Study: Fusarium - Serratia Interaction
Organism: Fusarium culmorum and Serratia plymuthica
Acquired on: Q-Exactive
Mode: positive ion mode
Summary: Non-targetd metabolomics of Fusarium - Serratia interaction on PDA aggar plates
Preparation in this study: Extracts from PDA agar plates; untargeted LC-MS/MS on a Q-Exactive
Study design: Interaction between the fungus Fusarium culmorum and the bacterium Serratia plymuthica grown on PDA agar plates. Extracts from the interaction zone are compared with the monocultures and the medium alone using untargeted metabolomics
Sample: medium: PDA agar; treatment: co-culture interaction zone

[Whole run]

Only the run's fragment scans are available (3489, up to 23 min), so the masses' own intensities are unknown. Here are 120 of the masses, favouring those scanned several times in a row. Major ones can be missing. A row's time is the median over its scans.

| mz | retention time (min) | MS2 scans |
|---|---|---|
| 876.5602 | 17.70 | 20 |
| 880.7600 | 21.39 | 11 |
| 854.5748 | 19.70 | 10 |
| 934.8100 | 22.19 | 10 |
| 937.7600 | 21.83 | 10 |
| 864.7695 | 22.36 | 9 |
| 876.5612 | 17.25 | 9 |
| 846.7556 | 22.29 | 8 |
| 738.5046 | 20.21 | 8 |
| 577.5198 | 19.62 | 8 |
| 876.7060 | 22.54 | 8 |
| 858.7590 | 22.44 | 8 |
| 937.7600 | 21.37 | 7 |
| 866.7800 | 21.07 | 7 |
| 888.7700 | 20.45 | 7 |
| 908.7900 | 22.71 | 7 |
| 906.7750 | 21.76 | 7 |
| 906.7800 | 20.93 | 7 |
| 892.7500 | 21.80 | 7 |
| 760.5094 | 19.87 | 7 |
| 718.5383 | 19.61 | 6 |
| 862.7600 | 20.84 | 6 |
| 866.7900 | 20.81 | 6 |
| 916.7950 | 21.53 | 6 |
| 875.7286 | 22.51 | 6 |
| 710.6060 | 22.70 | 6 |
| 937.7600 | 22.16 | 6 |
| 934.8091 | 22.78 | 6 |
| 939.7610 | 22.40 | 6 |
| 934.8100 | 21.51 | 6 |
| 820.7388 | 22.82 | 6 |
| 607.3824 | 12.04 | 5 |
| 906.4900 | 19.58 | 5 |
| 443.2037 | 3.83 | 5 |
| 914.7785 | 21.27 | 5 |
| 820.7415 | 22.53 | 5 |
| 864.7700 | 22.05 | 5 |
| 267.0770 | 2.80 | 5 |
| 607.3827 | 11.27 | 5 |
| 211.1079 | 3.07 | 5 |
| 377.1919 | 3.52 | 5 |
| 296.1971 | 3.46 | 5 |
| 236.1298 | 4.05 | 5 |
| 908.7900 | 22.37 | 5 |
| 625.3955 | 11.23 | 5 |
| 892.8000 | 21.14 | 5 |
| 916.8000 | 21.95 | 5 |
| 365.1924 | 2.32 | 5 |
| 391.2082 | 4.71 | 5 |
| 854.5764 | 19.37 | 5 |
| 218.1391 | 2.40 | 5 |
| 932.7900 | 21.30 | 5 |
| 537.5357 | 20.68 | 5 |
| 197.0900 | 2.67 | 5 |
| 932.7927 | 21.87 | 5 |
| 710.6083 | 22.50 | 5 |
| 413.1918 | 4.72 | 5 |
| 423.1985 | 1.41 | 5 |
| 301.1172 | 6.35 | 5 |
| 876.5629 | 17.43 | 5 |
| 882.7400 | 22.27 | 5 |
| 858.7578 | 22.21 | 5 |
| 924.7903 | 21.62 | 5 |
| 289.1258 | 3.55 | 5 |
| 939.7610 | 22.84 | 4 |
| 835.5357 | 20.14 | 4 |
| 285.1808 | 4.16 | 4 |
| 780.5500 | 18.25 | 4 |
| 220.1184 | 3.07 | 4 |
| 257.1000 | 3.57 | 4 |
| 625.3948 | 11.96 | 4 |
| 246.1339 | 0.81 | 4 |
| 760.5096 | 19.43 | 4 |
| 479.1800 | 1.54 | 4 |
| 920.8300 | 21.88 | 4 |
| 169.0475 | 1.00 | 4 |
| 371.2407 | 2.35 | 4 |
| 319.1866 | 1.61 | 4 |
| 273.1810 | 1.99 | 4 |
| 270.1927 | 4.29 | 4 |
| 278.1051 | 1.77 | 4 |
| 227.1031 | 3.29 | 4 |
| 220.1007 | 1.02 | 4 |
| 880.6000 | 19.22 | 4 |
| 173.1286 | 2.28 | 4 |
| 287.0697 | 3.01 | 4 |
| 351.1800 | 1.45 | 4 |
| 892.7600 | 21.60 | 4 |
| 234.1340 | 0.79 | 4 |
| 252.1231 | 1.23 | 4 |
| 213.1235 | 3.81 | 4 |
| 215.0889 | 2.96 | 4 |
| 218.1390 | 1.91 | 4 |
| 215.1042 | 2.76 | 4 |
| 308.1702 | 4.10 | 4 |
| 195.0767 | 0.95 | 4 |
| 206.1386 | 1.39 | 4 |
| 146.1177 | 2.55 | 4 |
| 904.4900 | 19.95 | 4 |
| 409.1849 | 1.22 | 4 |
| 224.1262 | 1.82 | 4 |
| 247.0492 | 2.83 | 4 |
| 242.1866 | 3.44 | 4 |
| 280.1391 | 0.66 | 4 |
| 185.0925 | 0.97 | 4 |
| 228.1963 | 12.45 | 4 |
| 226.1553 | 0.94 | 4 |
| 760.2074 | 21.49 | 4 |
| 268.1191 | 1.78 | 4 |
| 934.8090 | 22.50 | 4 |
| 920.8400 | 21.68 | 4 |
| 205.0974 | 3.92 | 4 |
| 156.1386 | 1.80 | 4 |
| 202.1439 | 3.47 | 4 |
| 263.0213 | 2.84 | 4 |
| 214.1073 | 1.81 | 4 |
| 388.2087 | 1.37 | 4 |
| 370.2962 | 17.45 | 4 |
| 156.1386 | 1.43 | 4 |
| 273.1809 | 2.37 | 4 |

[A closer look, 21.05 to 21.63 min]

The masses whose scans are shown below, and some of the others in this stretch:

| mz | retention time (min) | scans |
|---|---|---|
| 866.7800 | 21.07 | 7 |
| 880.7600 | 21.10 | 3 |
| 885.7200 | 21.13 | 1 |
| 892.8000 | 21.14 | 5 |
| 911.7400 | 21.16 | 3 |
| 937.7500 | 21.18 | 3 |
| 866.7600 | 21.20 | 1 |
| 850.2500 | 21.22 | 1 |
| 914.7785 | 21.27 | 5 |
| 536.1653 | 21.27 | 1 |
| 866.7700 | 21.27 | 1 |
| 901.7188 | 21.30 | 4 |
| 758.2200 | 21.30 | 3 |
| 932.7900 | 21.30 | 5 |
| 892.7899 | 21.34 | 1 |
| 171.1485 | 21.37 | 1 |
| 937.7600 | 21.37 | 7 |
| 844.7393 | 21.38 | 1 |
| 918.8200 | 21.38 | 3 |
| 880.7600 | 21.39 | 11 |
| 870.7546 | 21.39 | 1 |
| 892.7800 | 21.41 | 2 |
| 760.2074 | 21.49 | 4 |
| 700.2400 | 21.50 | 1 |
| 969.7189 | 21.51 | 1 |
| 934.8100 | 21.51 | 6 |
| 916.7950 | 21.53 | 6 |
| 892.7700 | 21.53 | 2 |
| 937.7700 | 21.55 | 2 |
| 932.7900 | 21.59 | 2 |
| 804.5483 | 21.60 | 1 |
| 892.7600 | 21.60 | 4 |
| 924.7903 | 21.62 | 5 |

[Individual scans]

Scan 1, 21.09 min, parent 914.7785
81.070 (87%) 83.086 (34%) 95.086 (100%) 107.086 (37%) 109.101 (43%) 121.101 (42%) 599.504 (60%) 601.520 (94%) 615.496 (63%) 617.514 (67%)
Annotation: Tentative composition C55H105NNaO7+. Another ion of the same compound would help confirm this. Estimated probability 0.84.
Peak formulas, by exact mass: m/z 615.496 C37H68NaO5+; m/z 599.504 C37H68NaO4+; m/z 121.101 C9H13+; m/z 109.101 C8H13+; m/z 107.086 C8H11+; m/z 95.086 C7H11+; m/z 83.086 C6H11+; m/z 81.070 C6H9+

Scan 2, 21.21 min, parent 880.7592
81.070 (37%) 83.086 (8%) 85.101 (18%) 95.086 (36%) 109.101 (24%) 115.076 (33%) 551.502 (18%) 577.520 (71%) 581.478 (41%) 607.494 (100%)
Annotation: Likely formula C53H98O8 ([M+NH4]+, ion C53H102NO8+). Estimated probability 0.96.
Peak formulas, by exact mass: m/z 607.494 C37H67O6+; m/z 581.478 C35H65O6+; m/z 577.520 C37H69O4+; m/z 551.502 C35H67O4+; m/z 115.076 C6H11O2+; m/z 109.101 C8H13+; m/z 95.086 C7H11+; m/z 85.101 C6H13+; m/z 83.086 C6H11+; m/z 81.070 C6H9+

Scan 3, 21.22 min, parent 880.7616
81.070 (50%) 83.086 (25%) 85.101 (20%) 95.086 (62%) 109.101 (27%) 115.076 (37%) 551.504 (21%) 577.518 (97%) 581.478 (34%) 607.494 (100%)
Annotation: Likely formula C53H98O8 ([M+NH4]+, ion C53H102NO8+). Estimated probability 0.95.
Peak formulas, by exact mass: m/z 607.494 C37H67O6+; m/z 581.478 C35H65O6+; m/z 577.518 C37H69O4+; m/z 551.504 C35H67O4+; m/z 115.076 C6H11O2+; m/z 109.101 C8H13+; m/z 95.086 C7H11+; m/z 85.101 C6H13+; m/z 83.086 C6H11+; m/z 81.070 C6H9+

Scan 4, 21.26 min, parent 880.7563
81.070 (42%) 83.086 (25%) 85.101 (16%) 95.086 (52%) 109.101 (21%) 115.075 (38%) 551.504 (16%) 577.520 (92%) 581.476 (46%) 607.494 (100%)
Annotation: Likely formula C53H98O8 ([M+NH4]+, ion C53H102NO8+). Estimated probability 0.96.
Peak formulas, by exact mass: m/z 607.494 C37H67O6+; m/z 581.476 C35H65O6+; m/z 577.520 C37H69O4+; m/z 551.504 C35H67O4+; m/z 115.075 C6H11O2+; m/z 109.101 C8H13+; m/z 95.086 C7H11+; m/z 85.101 C6H13+; m/z 83.086 C6H11+; m/z 81.070 C6H9+

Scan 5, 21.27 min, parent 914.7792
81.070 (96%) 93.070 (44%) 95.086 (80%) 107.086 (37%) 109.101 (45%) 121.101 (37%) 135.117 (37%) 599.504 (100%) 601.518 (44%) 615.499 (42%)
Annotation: The ion is C55H105NNaO7+. Another ion of the same compound would help confirm this. Estimated probability 0.95.
Peak formulas, by exact mass: m/z 615.499 C37H68NaO5+; m/z 599.504 C37H68NaO4+; m/z 135.117 C10H15+; m/z 121.101 C9H13+; m/z 109.101 C8H13+; m/z 107.086 C8H11+; m/z 95.086 C7H11+; m/z 93.070 C7H9+; m/z 81.070 C6H9+

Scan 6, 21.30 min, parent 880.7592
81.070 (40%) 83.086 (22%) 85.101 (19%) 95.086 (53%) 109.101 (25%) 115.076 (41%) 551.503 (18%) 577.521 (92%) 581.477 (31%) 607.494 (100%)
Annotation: Likely formula C53H98O8 ([M+NH4]+, ion C53H102NO8+). Estimated probability 0.96.
Peak formulas, by exact mass: m/z 607.494 C37H67O6+; m/z 581.477 C35H65O6+; m/z 577.521 C37H69O4+; m/z 551.503 C35H67O4+; m/z 115.076 C6H11O2+; m/z 109.101 C8H13+; m/z 95.086 C7H11+; m/z 85.101 C6H13+; m/z 83.086 C6H11+; m/z 81.070 C6H9+

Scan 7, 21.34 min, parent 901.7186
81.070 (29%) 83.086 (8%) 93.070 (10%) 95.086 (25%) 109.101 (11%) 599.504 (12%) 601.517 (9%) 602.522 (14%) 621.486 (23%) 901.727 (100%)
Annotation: Tentative composition C57H98NaO6+.
Peak formulas, by exact mass: m/z 901.727 C57H98NaO6+ precursor; m/z 109.101 C8H13+; m/z 95.086 C7H11+; m/z 93.070 C7H9+; m/z 83.086 C6H11+; m/z 81.070 C6H9+

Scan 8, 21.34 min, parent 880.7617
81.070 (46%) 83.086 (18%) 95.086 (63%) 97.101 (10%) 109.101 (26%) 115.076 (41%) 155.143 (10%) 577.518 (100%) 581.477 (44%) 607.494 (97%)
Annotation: Likely formula C53H98O8 ([M+NH4]+, ion C53H102NO8+). Estimated probability 0.96.
Peak formulas, by exact mass: m/z 607.494 C37H67O6+; m/z 581.477 C35H65O6+; m/z 577.518 C37H69O4+; m/z 155.143 C10H19O+; m/z 115.076 C6H11O2+; m/z 109.101 C8H13+; m/z 97.101 C7H13+; m/z 95.086 C7H11+; m/z 83.086 C6H11+; m/z 81.070 C6H9+

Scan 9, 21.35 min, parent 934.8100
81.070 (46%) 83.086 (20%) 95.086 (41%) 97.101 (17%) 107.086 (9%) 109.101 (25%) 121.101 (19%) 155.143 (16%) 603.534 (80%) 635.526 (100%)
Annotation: Likely formula C57H104O8 ([M+NH4]+, ion C57H108NO8+). Estimated probability 0.91. Class: Glycerolipids.
Peak formulas, by exact mass: m/z 635.526 C39H71O6+; m/z 603.534 C39H71O4+; m/z 155.143 C10H19O+; m/z 121.101 C9H13+; m/z 109.101 C8H13+; m/z 107.086 C8H11+; m/z 97.101 C7H13+; m/z 95.086 C7H11+; m/z 83.086 C6H11+; m/z 81.070 C6H9+
Possible structures for C57H104O8 [M+NH4]+ (probability): CCCCCCCCC=CCCCCCCCC(=O)OCC(COC(=O)CCCCCCCOC(=O)CCCCCCCCC)OC(=O)CCCCCCCC=CCCCCCCCC (in silico) (13%); other (87%)

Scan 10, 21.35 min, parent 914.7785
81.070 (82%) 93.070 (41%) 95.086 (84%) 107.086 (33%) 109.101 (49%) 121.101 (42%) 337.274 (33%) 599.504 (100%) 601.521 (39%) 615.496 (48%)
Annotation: The ion is C55H105NNaO7+. Another ion of the same compound would help confirm this. Estimated probability 0.95.
Peak formulas, by exact mass: m/z 615.496 C37H68NaO5+; m/z 599.504 C37H68NaO4+; m/z 121.101 C9H13+; m/z 109.101 C8H13+; m/z 107.086 C8H11+; m/z 95.086 C7H11+; m/z 93.070 C7H9+; m/z 81.070 C6H9+

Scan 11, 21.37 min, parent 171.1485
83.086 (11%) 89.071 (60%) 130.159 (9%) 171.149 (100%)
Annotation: Likely formula C9H18N2O ([M+H]+, ion C9H19N2O+). Estimated probability 0.75.
Peak formulas, by exact mass: m/z 171.149 C9H19N2O+ precursor; m/z 89.071 C3H9N2O+; m/z 83.086 C6H11+

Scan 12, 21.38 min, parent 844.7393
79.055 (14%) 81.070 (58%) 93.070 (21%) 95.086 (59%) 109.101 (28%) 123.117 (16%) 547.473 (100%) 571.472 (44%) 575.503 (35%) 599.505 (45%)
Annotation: triacylglycerol; TG 50:4; C53H94O6; [M+NH4]+.
Peak formulas, by exact mass: m/z 599.505 C39H67O4+; m/z 575.503 C37H67O4+; m/z 571.472 C37H63O4+; m/z 547.473 C35H63O4+; m/z 123.117 C9H15+; m/z 109.101 C8H13+; m/z 95.086 C7H11+; m/z 93.070 C7H9+; m/z 81.070 C6H9+; m/z 79.055 C6H7+

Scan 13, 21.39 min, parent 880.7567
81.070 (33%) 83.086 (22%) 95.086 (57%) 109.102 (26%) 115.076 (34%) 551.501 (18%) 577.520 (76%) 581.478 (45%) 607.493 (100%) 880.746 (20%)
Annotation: Likely formula C53H98O8 ([M+NH4]+, ion C53H102NO8+). Estimated probability 0.96.
Peak formulas, by exact mass: m/z 607.493 C37H67O6+; m/z 581.478 C35H65O6+; m/z 577.520 C37H69O4+; m/z 551.501 C35H67O4+; m/z 115.076 C6H11O2+; m/z 109.102 C8H13+; m/z 95.086 C7H11+; m/z 83.086 C6H11+; m/z 81.070 C6H9+

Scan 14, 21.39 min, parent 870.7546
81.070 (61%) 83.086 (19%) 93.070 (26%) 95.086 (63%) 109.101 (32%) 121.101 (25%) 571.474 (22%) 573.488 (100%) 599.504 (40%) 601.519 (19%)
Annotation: Lipid: TG 52:5 (C55H96O6, [M+NH4]+).
Peak formulas, by exact mass: m/z 601.519 C39H69O4+; m/z 599.504 C39H67O4+; m/z 573.488 C37H65O4+; m/z 571.474 C37H63O4+; m/z 121.101 C9H13+; m/z 109.101 C8H13+; m/z 95.086 C7H11+; m/z 93.070 C7H9+; m/z 83.086 C6H11+; m/z 81.070 C6H9+

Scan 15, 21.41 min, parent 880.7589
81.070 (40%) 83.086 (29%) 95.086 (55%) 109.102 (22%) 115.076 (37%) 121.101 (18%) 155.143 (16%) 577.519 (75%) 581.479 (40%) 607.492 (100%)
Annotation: Likely formula C53H98O8 ([M+NH4]+, ion C53H102NO8+). Estimated probability 0.96.
Peak formulas, by exact mass: m/z 607.492 C37H67O6+; m/z 581.479 C35H65O6+; m/z 577.519 C37H69O4+; m/z 155.143 C10H19O+; m/z 121.101 C9H13+; m/z 115.076 C6H11O2+; m/z 109.102 C8H13+; m/z 95.086 C7H11+; m/z 83.086 C6H11+; m/z 81.070 C6H9+

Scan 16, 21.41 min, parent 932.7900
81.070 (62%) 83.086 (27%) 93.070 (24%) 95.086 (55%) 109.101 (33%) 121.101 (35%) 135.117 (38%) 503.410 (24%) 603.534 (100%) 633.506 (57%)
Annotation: Tentative composition C57H106NO8+.
Peak formulas, by exact mass: m/z 633.506 C39H69O6+; m/z 603.534 C39H71O4+; m/z 503.410 C32H55O4+; m/z 135.117 C10H15+; m/z 121.101 C9H13+; m/z 109.101 C8H13+; m/z 95.086 C7H11+; m/z 93.070 C7H9+; m/z 83.086 C6H11+; m/z 81.070 C6H9+

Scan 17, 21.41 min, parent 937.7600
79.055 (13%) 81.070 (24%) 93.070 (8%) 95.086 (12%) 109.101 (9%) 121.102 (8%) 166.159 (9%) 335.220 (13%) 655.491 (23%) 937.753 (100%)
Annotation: Small ions: 166.159 C11H20N+, 121.102 C9H13+, 109.101 C8H13+, 95.086 C7H11+, 93.070 C7H9+, 81.070 C6H9+, 79.055 C6H7+.

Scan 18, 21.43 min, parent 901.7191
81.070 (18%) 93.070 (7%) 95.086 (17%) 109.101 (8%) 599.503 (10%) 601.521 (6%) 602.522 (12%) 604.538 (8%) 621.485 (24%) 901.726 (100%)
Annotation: Tentative composition C57H98NaO6+.
Peak formulas, by exact mass: m/z 901.726 C57H98NaO6+ precursor; m/z 109.101 C8H13+; m/z 95.086 C7H11+; m/z 93.070 C7H9+; m/z 81.070 C6H9+

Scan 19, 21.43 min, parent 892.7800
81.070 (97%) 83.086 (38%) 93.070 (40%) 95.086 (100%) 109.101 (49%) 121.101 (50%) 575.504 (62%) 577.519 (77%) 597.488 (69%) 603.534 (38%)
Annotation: Small ions: 121.101 C9H13+, 109.101 C8H13+, 95.086 C7H11+, 93.070 C7H9+, 83.086 C6H11+, 81.070 C6H9+.

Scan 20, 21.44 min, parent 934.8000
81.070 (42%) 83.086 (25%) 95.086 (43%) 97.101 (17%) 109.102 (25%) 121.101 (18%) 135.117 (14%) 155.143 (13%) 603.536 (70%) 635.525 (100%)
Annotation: Likely formula C57H104O8 ([M+NH4]+, ion C57H108NO8+). Estimated probability 0.93.
Peak formulas, by exact mass: m/z 635.525 C39H71O6+; m/z 603.536 C39H71O4+; m/z 155.143 C10H19O+; m/z 135.117 C10H15+; m/z 121.101 C9H13+; m/z 109.102 C8H13+; m/z 97.101 C7H13+; m/z 95.086 C7H11+; m/z 83.086 C6H11+; m/z 81.070 C6H9+
Possible structures for C57H104O8 [M+NH4]+ (probability): CCCCCCCCC=CCCCCCCCC(=O)OCC(COC(=O)CCCCCCCOC(=O)CCCCCCCCC)OC(=O)CCCCCCCC=CCCCCCCCC (in silico) (13%); other (87%)

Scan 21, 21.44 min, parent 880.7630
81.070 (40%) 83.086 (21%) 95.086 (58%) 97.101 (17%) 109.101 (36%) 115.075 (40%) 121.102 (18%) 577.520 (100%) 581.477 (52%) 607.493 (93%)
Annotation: Likely formula C53H98O8 ([M+NH4]+, ion C53H102NO8+). Estimated probability 0.96.
Peak formulas, by exact mass: m/z 607.493 C37H67O6+; m/z 581.477 C35H65O6+; m/z 577.520 C37H69O4+; m/z 121.102 C9H13+; m/z 115.075 C6H11O2+; m/z 109.101 C8H13+; m/z 97.101 C7H13+; m/z 95.086 C7H11+; m/z 83.086 C6H11+; m/z 81.070 C6H9+

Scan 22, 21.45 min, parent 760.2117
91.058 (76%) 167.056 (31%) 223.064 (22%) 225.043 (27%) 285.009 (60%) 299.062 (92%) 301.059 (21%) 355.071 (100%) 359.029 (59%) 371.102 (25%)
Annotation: Reads as siloxane background ion. Estimated probability 0.95.

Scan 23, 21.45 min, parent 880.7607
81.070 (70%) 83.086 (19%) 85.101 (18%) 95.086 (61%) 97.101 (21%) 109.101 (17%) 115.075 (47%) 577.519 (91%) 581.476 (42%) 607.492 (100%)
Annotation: Likely formula C53H98O8 ([M+NH4]+, ion C53H102NO8+). Estimated probability 0.96.
Peak formulas, by exact mass: m/z 607.492 C37H67O6+; m/z 581.476 C35H65O6+; m/z 577.519 C37H69O4+; m/z 115.075 C6H11O2+; m/z 109.101 C8H13+; m/z 97.101 C7H13+; m/z 95.086 C7H11+; m/z 85.101 C6H13+; m/z 83.086 C6H11+; m/z 81.070 C6H9+

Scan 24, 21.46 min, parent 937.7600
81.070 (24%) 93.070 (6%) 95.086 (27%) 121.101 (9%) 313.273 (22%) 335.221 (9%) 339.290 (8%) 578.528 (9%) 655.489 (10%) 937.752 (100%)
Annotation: Small ions: 121.101 C9H13+, 95.086 C7H11+, 93.070 C7H9+, 81.070 C6H9+.

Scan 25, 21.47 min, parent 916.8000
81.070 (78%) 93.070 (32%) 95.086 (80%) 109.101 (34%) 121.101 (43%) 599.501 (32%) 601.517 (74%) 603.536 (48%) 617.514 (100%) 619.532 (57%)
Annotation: Tentative composition C57H106NO7+.
Peak formulas, by exact mass: m/z 619.532 C39H71O5+; m/z 617.514 C39H69O5+; m/z 603.536 C39H71O4+; m/z 601.517 C39H69O4+; m/z 599.501 C39H67O4+; m/z 121.101 C9H13+; m/z 109.101 C8H13+; m/z 95.086 C7H11+; m/z 93.070 C7H9+; m/z 81.070 C6H9+

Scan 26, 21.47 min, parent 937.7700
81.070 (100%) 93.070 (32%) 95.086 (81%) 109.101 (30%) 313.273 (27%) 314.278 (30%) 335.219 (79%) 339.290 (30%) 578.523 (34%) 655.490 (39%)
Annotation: Small ions: 109.101 C8H13+, 95.086 C7H11+, 93.070 C7H9+, 81.070 C6H9+.

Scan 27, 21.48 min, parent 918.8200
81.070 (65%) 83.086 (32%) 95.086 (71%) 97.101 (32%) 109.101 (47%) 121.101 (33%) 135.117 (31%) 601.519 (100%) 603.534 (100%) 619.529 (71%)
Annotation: Tentative composition C57H108NO7+. A better scan would help confirm this. Estimated probability 0.68.
Peak formulas, by exact mass: m/z 619.529 C39H71O5+; m/z 603.534 C39H71O4+; m/z 601.519 C39H69O4+; m/z 135.117 C10H15+; m/z 121.101 C9H13+; m/z 109.101 C8H13+; m/z 97.101 C7H13+; m/z 95.086 C7H11+; m/z 83.086 C6H11+; m/z 81.070 C6H9+

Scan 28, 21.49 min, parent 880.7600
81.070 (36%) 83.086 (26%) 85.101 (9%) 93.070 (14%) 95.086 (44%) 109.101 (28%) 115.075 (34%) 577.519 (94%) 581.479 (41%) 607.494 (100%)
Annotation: Likely formula C53H98O8 ([M+NH4]+, ion C53H102NO8+). Estimated probability 0.96. Class: Glycerolipids.
Peak formulas, by exact mass: m/z 607.494 C37H67O6+; m/z 581.479 C35H65O6+; m/z 577.519 C37H69O4+; m/z 115.075 C6H11O2+; m/z 109.101 C8H13+; m/z 95.086 C7H11+; m/z 93.070 C7H9+; m/z 85.101 C6H13+; m/z 83.086 C6H11+; m/z 81.070 C6H9+

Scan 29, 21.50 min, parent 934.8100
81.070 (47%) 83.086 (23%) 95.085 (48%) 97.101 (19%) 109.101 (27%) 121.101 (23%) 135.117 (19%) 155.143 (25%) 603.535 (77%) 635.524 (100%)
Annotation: Likely formula C57H104O8 ([M+NH4]+, ion C57H108NO8+). Estimated probability 0.92.
Peak formulas, by exact mass: m/z 635.524 C39H71O6+; m/z 603.535 C39H71O4+; m/z 155.143 C10H19O+; m/z 135.117 C10H15+; m/z 121.101 C9H13+; m/z 109.101 C8H13+; m/z 97.101 C7H13+; m/z 95.085 C7H11+; m/z 83.086 C6H11+; m/z 81.070 C6H9+
Possible structures for C57H104O8 [M+NH4]+ (probability): CCCCCCCCC=CCCCCCCCC(=O)OCC(COC(=O)CCCCCCCOC(=O)CCCCCCCCC)OC(=O)CCCCCCCC=CCCCCCCCC (in silico) (13%); other (87%)

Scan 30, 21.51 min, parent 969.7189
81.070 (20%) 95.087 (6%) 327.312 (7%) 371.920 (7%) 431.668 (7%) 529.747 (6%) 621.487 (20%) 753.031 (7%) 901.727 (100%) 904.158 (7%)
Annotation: Small ions: 95.087 C7H11+, 81.070 C6H9+.

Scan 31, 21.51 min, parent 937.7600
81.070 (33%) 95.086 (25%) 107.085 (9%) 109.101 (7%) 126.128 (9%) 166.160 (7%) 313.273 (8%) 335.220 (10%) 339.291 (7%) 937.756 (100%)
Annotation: Small ions: 166.160 C11H20N+, 126.128 C8H16N+, 109.101 C8H13+, 107.085 C8H11+, 95.086 C7H11+, 81.070 C6H9+.

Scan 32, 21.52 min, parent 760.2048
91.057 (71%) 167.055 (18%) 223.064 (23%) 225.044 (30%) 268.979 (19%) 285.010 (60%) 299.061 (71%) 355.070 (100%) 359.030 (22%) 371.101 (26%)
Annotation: Reads as siloxane background ion. Estimated probability 0.95.

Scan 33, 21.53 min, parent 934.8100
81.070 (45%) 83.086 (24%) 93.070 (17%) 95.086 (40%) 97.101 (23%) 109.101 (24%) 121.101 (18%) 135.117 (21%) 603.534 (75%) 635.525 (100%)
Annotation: Likely formula C57H104O8 ([M+NH4]+, ion C57H108NO8+). Estimated probability 0.92. Class: Glycerolipids.
Peak formulas, by exact mass: m/z 635.525 C39H71O6+; m/z 603.534 C39H71O4+; m/z 135.117 C10H15+; m/z 121.101 C9H13+; m/z 109.101 C8H13+; m/z 97.101 C7H13+; m/z 95.086 C7H11+; m/z 93.070 C7H9+; m/z 83.086 C6H11+; m/z 81.070 C6H9+
Possible structures for C57H104O8 [M+NH4]+ (probability): CCCCCCCCC=CCCCCCCCC(=O)OCC(COC(=O)CCCCCCCOC(=O)CCCCCCCCC)OC(=O)CCCCCCCC=CCCCCCCCC (in silico) (13%); other (87%)

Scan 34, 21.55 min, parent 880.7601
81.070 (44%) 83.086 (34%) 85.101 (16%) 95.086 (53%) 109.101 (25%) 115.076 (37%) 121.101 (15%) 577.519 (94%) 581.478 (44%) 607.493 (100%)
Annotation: Likely formula C53H98O8 ([M+NH4]+, ion C53H102NO8+). Estimated probability 0.96.
Peak formulas, by exact mass: m/z 607.493 C37H67O6+; m/z 581.478 C35H65O6+; m/z 577.519 C37H69O4+; m/z 121.101 C9H13+; m/z 115.076 C6H11O2+; m/z 109.101 C8H13+; m/z 95.086 C7H11+; m/z 85.101 C6H13+; m/z 83.086 C6H11+; m/z 81.070 C6H9+

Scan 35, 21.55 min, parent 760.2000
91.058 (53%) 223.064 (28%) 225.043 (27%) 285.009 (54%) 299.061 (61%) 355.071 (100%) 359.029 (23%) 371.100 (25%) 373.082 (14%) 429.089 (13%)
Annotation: Reads as siloxane background ion. Estimated probability 0.95.

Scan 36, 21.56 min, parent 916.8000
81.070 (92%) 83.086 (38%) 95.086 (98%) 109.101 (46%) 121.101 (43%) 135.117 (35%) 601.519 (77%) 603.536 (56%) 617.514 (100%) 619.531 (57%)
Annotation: Tentative composition C57H106NO7+.
Peak formulas, by exact mass: m/z 619.531 C39H71O5+; m/z 617.514 C39H69O5+; m/z 603.536 C39H71O4+; m/z 601.519 C39H69O4+; m/z 135.117 C10H15+; m/z 121.101 C9H13+; m/z 109.101 C8H13+; m/z 95.086 C7H11+; m/z 83.086 C6H11+; m/z 81.070 C6H9+

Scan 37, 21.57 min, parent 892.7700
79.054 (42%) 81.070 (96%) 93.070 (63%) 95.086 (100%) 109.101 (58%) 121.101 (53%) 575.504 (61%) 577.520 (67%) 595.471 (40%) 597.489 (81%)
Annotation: Small ions: 121.101 C9H13+, 109.101 C8H13+, 95.086 C7H11+, 93.070 C7H9+, 81.070 C6H9+, 79.054 C6H7+.

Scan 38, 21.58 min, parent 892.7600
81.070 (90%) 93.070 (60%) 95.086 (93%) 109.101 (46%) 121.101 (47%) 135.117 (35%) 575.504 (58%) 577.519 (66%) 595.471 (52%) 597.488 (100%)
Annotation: Small ions: 135.117 C10H15+, 121.101 C9H13+, 109.101 C8H13+, 95.086 C7H11+, 93.070 C7H9+, 81.070 C6H9+.

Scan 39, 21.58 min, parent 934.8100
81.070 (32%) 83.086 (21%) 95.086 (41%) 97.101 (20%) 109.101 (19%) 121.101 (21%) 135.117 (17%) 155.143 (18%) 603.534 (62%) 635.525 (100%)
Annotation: Likely formula C57H104O8 ([M+NH4]+, ion C57H108NO8+). Estimated probability 0.92. Class: Glycerolipids.
Peak formulas, by exact mass: m/z 635.525 C39H71O6+; m/z 603.534 C39H71O4+; m/z 155.143 C10H19O+; m/z 135.117 C10H15+; m/z 121.101 C9H13+; m/z 109.101 C8H13+; m/z 97.101 C7H13+; m/z 95.086 C7H11+; m/z 83.086 C6H11+; m/z 81.070 C6H9+
Possible structures for C57H104O8 [M+NH4]+ (probability): CCCCCCCCC=CCCCCCCCC(=O)OCC(COC(=O)CCCCCCCOC(=O)CCCCCCCCC)OC(=O)CCCCCCCC=CCCCCCCCC (in silico) (13%); other (87%)

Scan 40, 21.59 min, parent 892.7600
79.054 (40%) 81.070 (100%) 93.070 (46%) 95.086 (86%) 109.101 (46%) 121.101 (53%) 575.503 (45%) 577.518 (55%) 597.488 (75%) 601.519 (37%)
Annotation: Small ions: 121.101 C9H13+, 109.101 C8H13+, 95.086 C7H11+, 93.070 C7H9+, 81.070 C6H9+, 79.054 C6H7+.

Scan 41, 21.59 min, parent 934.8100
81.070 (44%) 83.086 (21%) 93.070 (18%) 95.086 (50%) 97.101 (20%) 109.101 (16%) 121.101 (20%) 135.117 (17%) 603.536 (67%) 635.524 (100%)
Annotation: Likely formula C57H104O8 ([M+NH4]+, ion C57H108NO8+). Estimated probability 0.93.
Peak formulas, by exact mass: m/z 635.524 C39H71O6+; m/z 603.536 C39H71O4+; m/z 135.117 C10H15+; m/z 121.101 C9H13+; m/z 109.101 C8H13+; m/z 97.101 C7H13+; m/z 95.086 C7H11+; m/z 93.070 C7H9+; m/z 83.086 C6H11+; m/z 81.070 C6H9+
Possible structures for C57H104O8 [M+NH4]+ (probability): CCCCCCCCC=CCCCCCCCC(=O)OCC(COC(=O)CCCCCCCOC(=O)CCCCCCCCC)OC(=O)CCCCCCCC=CCCCCCCCC (in silico) (13%); other (87%)

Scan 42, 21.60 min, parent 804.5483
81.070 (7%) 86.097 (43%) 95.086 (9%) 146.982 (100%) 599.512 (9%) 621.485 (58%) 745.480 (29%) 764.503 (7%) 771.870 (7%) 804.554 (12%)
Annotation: A weak lead: PC 36:4, C44H80NO8P, [M+Na]+. Estimated probability 0.58.
Peak formulas, by exact mass: m/z 804.554 C44H80NNaO8P+ precursor; m/z 745.480 C41H71NaO8P+; m/z 146.982 C2H5NaO4P+; m/z 95.086 C7H11+; m/z 86.097 C5H12N+; m/z 81.070 C6H9+

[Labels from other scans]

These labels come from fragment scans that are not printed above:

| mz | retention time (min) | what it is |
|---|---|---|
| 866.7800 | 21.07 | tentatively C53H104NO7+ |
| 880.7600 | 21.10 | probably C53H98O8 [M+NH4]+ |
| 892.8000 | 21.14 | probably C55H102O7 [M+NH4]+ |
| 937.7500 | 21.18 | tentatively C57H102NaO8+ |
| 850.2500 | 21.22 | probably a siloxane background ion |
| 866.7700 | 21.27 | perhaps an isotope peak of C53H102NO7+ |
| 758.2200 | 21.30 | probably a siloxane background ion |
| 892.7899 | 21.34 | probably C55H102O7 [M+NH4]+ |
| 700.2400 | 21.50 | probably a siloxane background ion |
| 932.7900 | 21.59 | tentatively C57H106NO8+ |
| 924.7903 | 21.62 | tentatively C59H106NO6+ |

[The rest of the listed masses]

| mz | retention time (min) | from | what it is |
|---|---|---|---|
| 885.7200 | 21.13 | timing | probably [M+Na]+ of the molecule that gives 880.7600 (C53H98O8) |
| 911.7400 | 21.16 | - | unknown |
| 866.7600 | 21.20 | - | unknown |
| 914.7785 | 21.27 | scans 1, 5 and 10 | tentatively C55H105NNaO7+ |
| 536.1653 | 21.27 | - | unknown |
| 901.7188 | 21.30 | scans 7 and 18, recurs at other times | tentatively C57H98NaO6+ (perhaps background, or a peak's tail) |
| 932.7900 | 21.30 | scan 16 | tentatively C57H106NO8+ |
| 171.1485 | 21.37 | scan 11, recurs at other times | probably C9H18N2O [M+H]+ (perhaps background, or a peak's tail) |
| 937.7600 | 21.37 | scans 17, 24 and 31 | unknown |
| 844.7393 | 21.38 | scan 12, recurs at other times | TG 50:4, C53H94O6 [M+NH4]+ (perhaps background, or a peak's tail) |
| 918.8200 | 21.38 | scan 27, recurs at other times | tentatively C57H108NO7+ (perhaps background, or a peak's tail) |
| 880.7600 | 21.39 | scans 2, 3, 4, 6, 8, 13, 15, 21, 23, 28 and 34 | probably C53H98O8 [M+NH4]+ |
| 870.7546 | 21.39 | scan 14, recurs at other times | TG 52:5, C55H96O6 [M+NH4]+ (perhaps background, or a peak's tail) |
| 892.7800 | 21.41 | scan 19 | unknown |
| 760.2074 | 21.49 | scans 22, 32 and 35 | probably a siloxane background ion |
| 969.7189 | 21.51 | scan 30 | unknown |
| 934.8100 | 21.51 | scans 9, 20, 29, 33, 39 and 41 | probably C57H104O8 [M+NH4]+ |
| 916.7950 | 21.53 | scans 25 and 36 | tentatively C57H106NO7+ |
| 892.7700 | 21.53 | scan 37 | unknown |
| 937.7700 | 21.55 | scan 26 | unknown |
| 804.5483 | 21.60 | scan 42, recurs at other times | tentatively PC 36:4, C44H80NO8P [M+Na]+ (perhaps background, or a peak's tail) |
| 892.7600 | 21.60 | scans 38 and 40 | unknown |

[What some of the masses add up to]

- At 21.10 min, 2 masses probably come from one molecule, C53H98O8: 880.7600 [M+NH4]+ and 885.7200 [M+Na]+.